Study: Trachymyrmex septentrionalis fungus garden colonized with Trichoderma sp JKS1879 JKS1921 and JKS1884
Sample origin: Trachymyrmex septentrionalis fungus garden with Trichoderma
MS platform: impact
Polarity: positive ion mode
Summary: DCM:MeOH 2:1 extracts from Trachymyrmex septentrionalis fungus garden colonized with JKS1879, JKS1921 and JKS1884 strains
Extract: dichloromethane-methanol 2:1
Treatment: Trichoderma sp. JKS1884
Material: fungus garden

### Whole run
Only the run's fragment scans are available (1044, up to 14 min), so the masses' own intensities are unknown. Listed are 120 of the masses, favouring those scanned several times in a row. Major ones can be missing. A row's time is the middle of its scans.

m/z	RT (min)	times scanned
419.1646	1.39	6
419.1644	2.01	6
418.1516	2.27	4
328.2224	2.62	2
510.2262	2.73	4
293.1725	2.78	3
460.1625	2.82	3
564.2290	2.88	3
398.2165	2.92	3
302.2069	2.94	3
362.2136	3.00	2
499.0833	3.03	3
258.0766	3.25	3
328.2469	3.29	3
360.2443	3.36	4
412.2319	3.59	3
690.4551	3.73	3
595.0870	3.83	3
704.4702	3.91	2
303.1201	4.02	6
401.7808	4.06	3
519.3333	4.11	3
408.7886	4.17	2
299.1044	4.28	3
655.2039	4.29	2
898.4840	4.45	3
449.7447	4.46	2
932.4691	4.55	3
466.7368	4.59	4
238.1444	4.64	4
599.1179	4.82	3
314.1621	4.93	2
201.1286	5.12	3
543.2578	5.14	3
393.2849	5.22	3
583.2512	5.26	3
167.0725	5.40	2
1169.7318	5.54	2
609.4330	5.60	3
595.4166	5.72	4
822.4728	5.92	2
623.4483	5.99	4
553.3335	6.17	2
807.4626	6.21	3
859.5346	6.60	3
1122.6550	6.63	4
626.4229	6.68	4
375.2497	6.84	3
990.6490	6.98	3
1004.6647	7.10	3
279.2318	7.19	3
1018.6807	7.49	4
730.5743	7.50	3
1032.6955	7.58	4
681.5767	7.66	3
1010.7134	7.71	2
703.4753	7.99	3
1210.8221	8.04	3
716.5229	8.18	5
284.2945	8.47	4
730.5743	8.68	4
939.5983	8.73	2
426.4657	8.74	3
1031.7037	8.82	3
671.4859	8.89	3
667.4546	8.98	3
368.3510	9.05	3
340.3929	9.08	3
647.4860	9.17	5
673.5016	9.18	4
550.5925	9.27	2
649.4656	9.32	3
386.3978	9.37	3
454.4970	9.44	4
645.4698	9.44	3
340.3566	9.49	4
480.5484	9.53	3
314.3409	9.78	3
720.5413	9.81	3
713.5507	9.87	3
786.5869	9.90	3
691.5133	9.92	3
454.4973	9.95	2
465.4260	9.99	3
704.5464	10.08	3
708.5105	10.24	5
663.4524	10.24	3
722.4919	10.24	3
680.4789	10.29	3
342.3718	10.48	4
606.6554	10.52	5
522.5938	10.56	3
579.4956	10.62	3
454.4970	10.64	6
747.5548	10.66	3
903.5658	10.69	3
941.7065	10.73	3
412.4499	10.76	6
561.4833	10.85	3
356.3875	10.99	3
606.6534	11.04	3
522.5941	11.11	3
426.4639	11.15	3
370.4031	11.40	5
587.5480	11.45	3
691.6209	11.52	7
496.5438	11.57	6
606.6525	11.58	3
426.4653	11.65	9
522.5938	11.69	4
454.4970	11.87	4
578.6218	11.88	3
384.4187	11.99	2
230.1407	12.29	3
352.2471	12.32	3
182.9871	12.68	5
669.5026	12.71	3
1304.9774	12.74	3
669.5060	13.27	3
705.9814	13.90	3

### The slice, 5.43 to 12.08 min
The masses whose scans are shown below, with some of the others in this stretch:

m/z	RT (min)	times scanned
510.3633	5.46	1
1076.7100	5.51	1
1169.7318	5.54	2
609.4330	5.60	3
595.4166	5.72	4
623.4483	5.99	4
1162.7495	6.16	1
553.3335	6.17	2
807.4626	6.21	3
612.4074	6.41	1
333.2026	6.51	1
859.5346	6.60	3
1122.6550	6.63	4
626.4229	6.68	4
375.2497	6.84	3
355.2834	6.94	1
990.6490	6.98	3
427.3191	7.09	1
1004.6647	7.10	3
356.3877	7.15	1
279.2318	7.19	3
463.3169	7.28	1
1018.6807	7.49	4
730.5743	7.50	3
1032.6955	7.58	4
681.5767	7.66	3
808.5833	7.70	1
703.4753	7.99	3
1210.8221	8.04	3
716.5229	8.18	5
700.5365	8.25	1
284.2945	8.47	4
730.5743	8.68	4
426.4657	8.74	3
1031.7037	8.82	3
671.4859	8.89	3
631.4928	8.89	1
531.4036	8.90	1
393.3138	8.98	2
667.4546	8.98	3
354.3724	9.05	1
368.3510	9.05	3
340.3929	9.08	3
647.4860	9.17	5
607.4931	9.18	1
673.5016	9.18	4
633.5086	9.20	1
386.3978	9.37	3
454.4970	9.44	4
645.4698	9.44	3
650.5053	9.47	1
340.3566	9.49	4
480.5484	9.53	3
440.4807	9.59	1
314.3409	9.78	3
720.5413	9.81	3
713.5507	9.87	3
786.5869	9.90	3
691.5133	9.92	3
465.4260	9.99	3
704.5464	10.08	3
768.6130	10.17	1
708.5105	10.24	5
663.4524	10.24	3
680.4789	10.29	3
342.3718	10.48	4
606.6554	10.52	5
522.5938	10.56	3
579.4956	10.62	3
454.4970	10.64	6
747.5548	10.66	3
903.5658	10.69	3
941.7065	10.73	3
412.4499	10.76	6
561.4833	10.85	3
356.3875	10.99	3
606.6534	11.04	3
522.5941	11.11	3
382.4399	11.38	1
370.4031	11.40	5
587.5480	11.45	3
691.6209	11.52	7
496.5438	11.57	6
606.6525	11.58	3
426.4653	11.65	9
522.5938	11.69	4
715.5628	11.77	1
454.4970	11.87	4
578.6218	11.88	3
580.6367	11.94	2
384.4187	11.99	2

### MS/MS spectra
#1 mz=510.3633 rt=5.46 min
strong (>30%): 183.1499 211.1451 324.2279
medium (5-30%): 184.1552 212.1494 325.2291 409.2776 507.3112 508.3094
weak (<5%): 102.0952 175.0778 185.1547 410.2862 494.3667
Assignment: Tentative composition C26H48N5O5+. (p = 0.76).
Peak assignments: 183.1499 = C10H19N2O+; 211.1451 = C11H19N2O2+

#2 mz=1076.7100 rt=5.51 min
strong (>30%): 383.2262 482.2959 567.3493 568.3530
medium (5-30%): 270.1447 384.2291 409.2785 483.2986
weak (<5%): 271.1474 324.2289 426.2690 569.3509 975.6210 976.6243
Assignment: Tentative composition C53H94N11O12+.

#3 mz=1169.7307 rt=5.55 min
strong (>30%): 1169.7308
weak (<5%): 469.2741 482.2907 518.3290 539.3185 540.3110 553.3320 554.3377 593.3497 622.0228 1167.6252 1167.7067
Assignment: Tentative composition C56H98N12NaO13+. This ion alone may not settle the call.

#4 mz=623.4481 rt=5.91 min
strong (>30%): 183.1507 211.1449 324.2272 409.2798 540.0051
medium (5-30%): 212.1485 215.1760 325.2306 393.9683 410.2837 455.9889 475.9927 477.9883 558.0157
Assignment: [M+H]+ of C32H58N6O6; a weak lead is CCC(C)C(NC(=O)C1CCCN1)C(=O)NC(CC(C)C)C(=O)NC(C)(C)C(=O)N1CCCC1C(=O)NC(CO)CC(C)C or something close to it. (p = 0.50).
Peak assignments: 183.1507 = C10H19N2O+; 211.1449 = C11H19N2O2+; 215.1760 = C11H23N2O2+; 324.2272 = C12H30N5O5+; 409.2798 = C16H37N6O6+
Candidates for C32H58N6O6 [M+H]+, with the chance of each: CCC(C)C(NC(=O)C1CCCN1)C(=O)NC(CC(C)C)C(=O)NC(C)(C)C(=O)N1CCCC1C(=O)NC(CO)CC(C)C (20%); none of these (80%)

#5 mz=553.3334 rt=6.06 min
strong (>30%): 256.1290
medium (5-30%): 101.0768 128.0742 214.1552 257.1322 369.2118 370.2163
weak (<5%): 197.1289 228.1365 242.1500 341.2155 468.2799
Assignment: Tentative composition C26H45N6O7+. A better scan would help confirm this. (p = 0.75).
Peak assignments: 214.1552 = C10H20N3O2+; 369.2118 = C12H29N6O7+

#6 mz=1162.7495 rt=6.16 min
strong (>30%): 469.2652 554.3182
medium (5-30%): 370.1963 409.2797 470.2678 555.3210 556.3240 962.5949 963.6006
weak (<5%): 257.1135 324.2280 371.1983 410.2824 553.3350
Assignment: Best formula C56H99N13O13 as [M+H]+; not identified further.

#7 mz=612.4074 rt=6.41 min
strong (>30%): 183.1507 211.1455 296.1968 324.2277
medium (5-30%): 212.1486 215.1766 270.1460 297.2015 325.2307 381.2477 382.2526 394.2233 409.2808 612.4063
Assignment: Composition C29H54N7O7+; not identified further. (p = 0.90).
Peak assignments: 183.1507 = C10H19N2O+; 211.1455 = C11H19N2O2+; 215.1766 = C11H23N2O2+; 381.2477 = C14H33N6O6+; 612.4063 = C29H54N7O7+ precursor

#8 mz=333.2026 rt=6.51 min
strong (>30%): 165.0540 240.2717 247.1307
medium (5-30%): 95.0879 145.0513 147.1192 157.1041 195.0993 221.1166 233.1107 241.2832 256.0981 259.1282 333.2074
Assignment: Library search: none. No confident formula.

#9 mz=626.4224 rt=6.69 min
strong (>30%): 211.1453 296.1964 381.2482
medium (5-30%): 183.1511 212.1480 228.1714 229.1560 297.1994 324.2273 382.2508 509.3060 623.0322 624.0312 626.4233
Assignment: Tentative composition C30H56N7O7+. (p = 0.56).
Peak assignments: 183.1511 = C10H19N2O+; 211.1453 = C11H19N2O2+; 228.1714 = C11H22N3O2+; 229.1560 = C11H21N2O3+; 381.2482 = C14H33N6O6+; 626.4233 = C30H56N7O7+ precursor
Candidates for C30H55N7O7 [M+H]+, with the chance of each: CC(C)CC(CO)NC(=O)C(CCC(N)=O)NC(=O)C(C)(C)NC(=O)C(C)(C)NC(=O)C(CC(C)C)NC(=O)C1CCCN1 (in silico) (10%); none of these (90%)

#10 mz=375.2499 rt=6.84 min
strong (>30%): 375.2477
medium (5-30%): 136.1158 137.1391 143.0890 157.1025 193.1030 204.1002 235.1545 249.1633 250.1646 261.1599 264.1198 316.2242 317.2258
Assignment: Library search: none. No confident formula. By mass alone: 157.1025 C12H13+.

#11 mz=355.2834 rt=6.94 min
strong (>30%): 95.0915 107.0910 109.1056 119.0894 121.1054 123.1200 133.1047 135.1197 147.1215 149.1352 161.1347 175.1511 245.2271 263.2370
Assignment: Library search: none. No confident formula.

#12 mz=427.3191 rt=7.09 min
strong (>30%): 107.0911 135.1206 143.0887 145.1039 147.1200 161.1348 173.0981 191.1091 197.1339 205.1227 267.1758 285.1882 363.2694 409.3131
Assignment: Composition C28H43O3+; not identified further. (p = 0.99).
Peak assignments: 173.0981 = C12H13O+; 191.1091 = C12H15O2+; 197.1339 = C15H17+; 205.1227 = C13H17O2+; 267.1758 = C19H23O+; 285.1882 = C19H25O2+; 363.2694 = C26H35O+; 409.3131 = C28H41O2+

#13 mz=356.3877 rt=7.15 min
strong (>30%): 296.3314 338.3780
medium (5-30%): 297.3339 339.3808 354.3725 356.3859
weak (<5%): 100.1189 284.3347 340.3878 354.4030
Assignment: Ion C23H50NO+, likely [M+H]+ of C23H49NO; structure open. (p = 0.94).
Peak assignments: 296.3314 = C20H42N+; 338.3780 = C23H48N+

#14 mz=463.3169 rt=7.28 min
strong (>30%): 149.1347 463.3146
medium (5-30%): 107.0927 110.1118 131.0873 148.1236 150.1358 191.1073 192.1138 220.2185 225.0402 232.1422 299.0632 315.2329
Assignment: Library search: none. No confident formula. By mass alone: 131.0873 C10H11+.

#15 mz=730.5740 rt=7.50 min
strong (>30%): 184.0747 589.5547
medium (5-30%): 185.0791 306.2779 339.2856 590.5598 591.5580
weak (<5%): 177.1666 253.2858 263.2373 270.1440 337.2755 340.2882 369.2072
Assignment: Composition C41H81NO7P+; not identified further. (p = 0.99). Class: Glycerophospholipids.
Peak assignments: 184.0747 = C5H15NO4P+; 589.5547 = C39H73O3+

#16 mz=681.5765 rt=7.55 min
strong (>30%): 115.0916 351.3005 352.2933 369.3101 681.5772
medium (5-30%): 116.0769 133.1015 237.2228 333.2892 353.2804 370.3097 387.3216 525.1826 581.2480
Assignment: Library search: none. No confident formula. By mass alone: 133.1015 C10H13+.

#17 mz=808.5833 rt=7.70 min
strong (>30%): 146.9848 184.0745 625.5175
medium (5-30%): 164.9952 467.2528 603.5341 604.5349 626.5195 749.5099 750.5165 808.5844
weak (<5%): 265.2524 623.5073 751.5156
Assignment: Tentative composition C44H84NNaO8P+. (p = 0.88). Class: Glycerophospholipids. A better scan would help confirm this.
Peak assignments: 146.9848 = C4H4O4P+; 467.2528 = C23H41NaO6P+; 749.5099 = C41H75NaO8P+; 750.5165 = C41H76NaO8P+•; 808.5844 = C44H84NNaO8P+ precursor

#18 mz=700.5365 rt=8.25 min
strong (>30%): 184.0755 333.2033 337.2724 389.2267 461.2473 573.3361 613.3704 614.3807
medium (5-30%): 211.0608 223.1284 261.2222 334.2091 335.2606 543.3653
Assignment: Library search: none. No confident formula.

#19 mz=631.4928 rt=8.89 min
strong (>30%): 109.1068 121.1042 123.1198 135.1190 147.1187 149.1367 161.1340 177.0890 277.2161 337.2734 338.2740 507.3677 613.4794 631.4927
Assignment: Tentative composition C39H67O6+.

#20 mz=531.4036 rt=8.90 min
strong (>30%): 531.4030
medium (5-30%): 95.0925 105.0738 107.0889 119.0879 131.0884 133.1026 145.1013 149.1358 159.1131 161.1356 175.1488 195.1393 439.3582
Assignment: Composition C33H55O5+; not identified further.

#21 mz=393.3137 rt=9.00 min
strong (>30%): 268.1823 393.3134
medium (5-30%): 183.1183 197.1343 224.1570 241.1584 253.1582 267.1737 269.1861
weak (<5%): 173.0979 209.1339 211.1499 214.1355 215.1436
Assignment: Tentative composition C28H41O+. A better scan would help confirm this. (p = 0.83).
Peak assignments: 183.1183 = C14H15+; 197.1343 = C15H17+; 209.1339 = C16H17+; 211.1499 = C16H19+; 215.1436 = C15H19O+; 241.1584 = C17H21O+; 253.1582 = C18H21O+; 268.1823 = C19H24O+•; 393.3134 = C28H41O+ precursor
Candidates, with the chance of each: Ergosta-4,6,8(14),22-tetraen-3-one, CC(C)C(C)C=CC(C)C1CCC2=C3C=CC4=CC(=O)CCC4(C)C3CCC21C as [M+H]+ (18%); Ergosterol peroxide, CC(C)C(C)C=CC(C)C1CCC2C1(C)CCC1C23C=CC2(CC(O)CCC12C)OO3 as [M+H-2H2O]+ (15%); none of these (67%)

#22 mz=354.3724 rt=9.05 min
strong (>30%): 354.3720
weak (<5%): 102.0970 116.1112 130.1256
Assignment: Tentative composition C23H48NO+. A better scan would help confirm this.

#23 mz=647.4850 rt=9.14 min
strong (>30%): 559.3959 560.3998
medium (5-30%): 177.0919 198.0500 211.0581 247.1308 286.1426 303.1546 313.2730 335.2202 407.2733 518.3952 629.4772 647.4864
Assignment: Tentative composition C37H68NaO7+.
Peak assignments: 177.0919 = C11H13O2+; 211.0581 = C8H12NaO5+; 247.1308 = C13H20NaO3+; 286.1426 = C14H22O6+•; 313.2730 = C19H37O3+; 335.2202 = C18H32NaO4+; 559.3959 = C32H56NaO6+; 629.4772 = C37H66NaO6+; 647.4864 = C37H68NaO7+ precursor

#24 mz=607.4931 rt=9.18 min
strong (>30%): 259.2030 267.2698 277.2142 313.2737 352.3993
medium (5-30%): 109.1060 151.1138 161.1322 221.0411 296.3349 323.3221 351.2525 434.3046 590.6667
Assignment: Composition C37H67O6+; not identified further.

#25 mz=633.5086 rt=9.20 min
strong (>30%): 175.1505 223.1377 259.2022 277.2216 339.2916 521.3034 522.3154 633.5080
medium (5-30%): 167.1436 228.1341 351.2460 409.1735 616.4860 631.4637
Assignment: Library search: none. No confident formula. Neutral losses: NH3 to 616.4860.

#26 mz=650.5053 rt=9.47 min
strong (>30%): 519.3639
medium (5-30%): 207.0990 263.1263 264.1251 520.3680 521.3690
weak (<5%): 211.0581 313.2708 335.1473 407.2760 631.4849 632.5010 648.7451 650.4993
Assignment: Tentative composition C37H70NaO7+. What was isolated is the M+1 isotope of that ion.

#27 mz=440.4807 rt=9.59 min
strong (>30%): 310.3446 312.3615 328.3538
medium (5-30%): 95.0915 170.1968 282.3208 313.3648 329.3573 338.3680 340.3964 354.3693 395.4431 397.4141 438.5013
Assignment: Tentative composition C29H62NO+. A better scan would help confirm this. Much of the strong signal is not assigned to this ion.

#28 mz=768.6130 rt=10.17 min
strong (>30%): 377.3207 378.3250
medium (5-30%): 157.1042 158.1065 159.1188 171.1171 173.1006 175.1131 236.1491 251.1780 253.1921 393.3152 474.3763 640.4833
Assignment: Tentative composition C48H82NO6+. A better scan would help confirm this. (p = 0.69).
Peak assignments: 159.1188 = C12H15+; 171.1171 = C13H15+; 175.1131 = C12H15O+; 236.1491 = C10H22NO5+; 377.3207 = C28H41+; 393.3152 = C28H41O+; 474.3763 = C30H50O4+•

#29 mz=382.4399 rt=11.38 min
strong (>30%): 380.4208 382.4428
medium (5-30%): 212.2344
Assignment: Tentative composition C26H56N+. A better scan would help confirm this.

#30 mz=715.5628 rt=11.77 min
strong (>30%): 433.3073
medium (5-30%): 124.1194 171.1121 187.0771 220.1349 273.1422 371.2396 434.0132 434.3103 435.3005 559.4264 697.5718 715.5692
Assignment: Tentative composition C46H76NaO4+. (p = 0.64).
Peak assignments: 187.0771 = C12H11O2+; 371.2396 = C27H31O+; 433.3073 = C28H42NaO2+; 715.5692 = C46H76NaO4+ precursor

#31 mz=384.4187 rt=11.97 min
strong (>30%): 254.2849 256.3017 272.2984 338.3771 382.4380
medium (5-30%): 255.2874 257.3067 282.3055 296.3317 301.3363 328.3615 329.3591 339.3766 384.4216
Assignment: Tentative composition C25H54NO+.

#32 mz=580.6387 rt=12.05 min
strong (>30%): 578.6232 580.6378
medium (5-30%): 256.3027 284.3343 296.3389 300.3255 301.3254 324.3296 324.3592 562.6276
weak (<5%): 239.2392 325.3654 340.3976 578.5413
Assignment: Tentative composition C39H82NO+.

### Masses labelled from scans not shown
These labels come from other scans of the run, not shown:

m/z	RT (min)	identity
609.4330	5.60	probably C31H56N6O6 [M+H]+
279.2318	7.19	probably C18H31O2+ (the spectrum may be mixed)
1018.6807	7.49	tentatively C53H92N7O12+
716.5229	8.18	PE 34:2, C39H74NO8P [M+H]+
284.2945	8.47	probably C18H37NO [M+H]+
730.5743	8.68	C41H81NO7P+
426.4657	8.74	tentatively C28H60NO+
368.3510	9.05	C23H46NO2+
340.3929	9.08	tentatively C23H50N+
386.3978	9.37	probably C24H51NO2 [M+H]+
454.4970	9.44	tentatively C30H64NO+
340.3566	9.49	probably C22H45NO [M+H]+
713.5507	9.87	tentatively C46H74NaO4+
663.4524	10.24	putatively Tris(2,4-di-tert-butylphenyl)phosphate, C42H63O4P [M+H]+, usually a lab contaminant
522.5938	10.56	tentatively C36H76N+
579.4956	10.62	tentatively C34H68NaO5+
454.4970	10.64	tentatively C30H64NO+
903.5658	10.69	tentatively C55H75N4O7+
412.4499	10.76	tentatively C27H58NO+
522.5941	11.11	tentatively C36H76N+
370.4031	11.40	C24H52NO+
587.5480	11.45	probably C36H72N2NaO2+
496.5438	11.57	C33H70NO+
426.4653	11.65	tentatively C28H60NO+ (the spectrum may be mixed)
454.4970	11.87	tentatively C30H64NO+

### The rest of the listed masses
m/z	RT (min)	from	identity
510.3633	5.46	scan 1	tentatively C26H48N5O5+
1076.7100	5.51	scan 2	tentatively C53H94N11O12+
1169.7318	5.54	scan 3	tentatively C56H98N12NaO13+
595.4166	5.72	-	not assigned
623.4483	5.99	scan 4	tentatively CCC(C)C(NC(=O)C1CCCN1)C(=O)NC(CC(C)C)C(=O)NC(C)(C)C(=O)N1CCCC1C(=O)NC(CO)CC(C)C or an isomer, C32H58N6O6 [M+H]+
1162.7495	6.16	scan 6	probably C56H99N13O13 [M+H]+
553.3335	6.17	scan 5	tentatively C26H45N6O7+
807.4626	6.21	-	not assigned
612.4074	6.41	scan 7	C29H54N7O7+
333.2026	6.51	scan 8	not assigned
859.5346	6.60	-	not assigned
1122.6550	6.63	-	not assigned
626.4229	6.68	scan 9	tentatively C30H56N7O7+
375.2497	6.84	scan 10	not assigned
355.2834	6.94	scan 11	not assigned
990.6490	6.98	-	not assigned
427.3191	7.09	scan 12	C28H43O3+
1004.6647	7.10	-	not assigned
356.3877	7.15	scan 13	probably C23H49NO [M+H]+
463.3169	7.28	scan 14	not assigned
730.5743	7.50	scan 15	C41H81NO7P+
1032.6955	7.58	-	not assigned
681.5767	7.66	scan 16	not assigned
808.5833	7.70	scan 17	tentatively C44H84NNaO8P+
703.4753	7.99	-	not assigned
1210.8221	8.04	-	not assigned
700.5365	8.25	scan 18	not assigned
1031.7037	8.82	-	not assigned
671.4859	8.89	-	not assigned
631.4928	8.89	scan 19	tentatively C39H67O6+
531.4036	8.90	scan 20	probably C33H55O5+
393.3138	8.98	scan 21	tentatively C28H41O+
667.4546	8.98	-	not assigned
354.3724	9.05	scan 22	tentatively C23H48NO+
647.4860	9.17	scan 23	tentatively C37H68NaO7+
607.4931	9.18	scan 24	probably C37H67O6+
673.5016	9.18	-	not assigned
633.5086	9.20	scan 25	not assigned
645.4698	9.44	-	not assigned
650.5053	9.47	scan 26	perhaps an isotope peak of C37H70NaO7+
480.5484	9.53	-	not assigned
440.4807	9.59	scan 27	tentatively C29H62NO+ (the spectrum may be mixed)
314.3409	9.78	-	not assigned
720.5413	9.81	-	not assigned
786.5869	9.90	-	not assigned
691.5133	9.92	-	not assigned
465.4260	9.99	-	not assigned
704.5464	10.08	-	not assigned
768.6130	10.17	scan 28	tentatively C48H82NO6+
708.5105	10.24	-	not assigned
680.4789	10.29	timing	probably [M+NH4]+ of the molecule that gives 663.4524 (putatively Tris(2,4-di-tert-butylphenyl)phosphate), usually a lab contaminant
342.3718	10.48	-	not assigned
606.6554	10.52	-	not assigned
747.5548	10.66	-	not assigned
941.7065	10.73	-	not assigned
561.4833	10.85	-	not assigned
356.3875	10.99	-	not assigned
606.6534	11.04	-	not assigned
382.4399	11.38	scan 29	tentatively C26H56N+
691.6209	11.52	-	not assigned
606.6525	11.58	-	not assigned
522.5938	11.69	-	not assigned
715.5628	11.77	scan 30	tentatively C46H76NaO4+
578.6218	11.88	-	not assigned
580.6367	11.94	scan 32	tentatively C39H82NO+
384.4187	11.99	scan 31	tentatively C25H54NO+

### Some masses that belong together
- At 10.24 min, 2 masses probably come from one molecule, putatively Tris(2,4-di-tert-butylphenyl)phosphate (C42H63O4P), usually a lab contaminant: 663.4524 [M+H]+ and 680.4789 [M+NH4]+.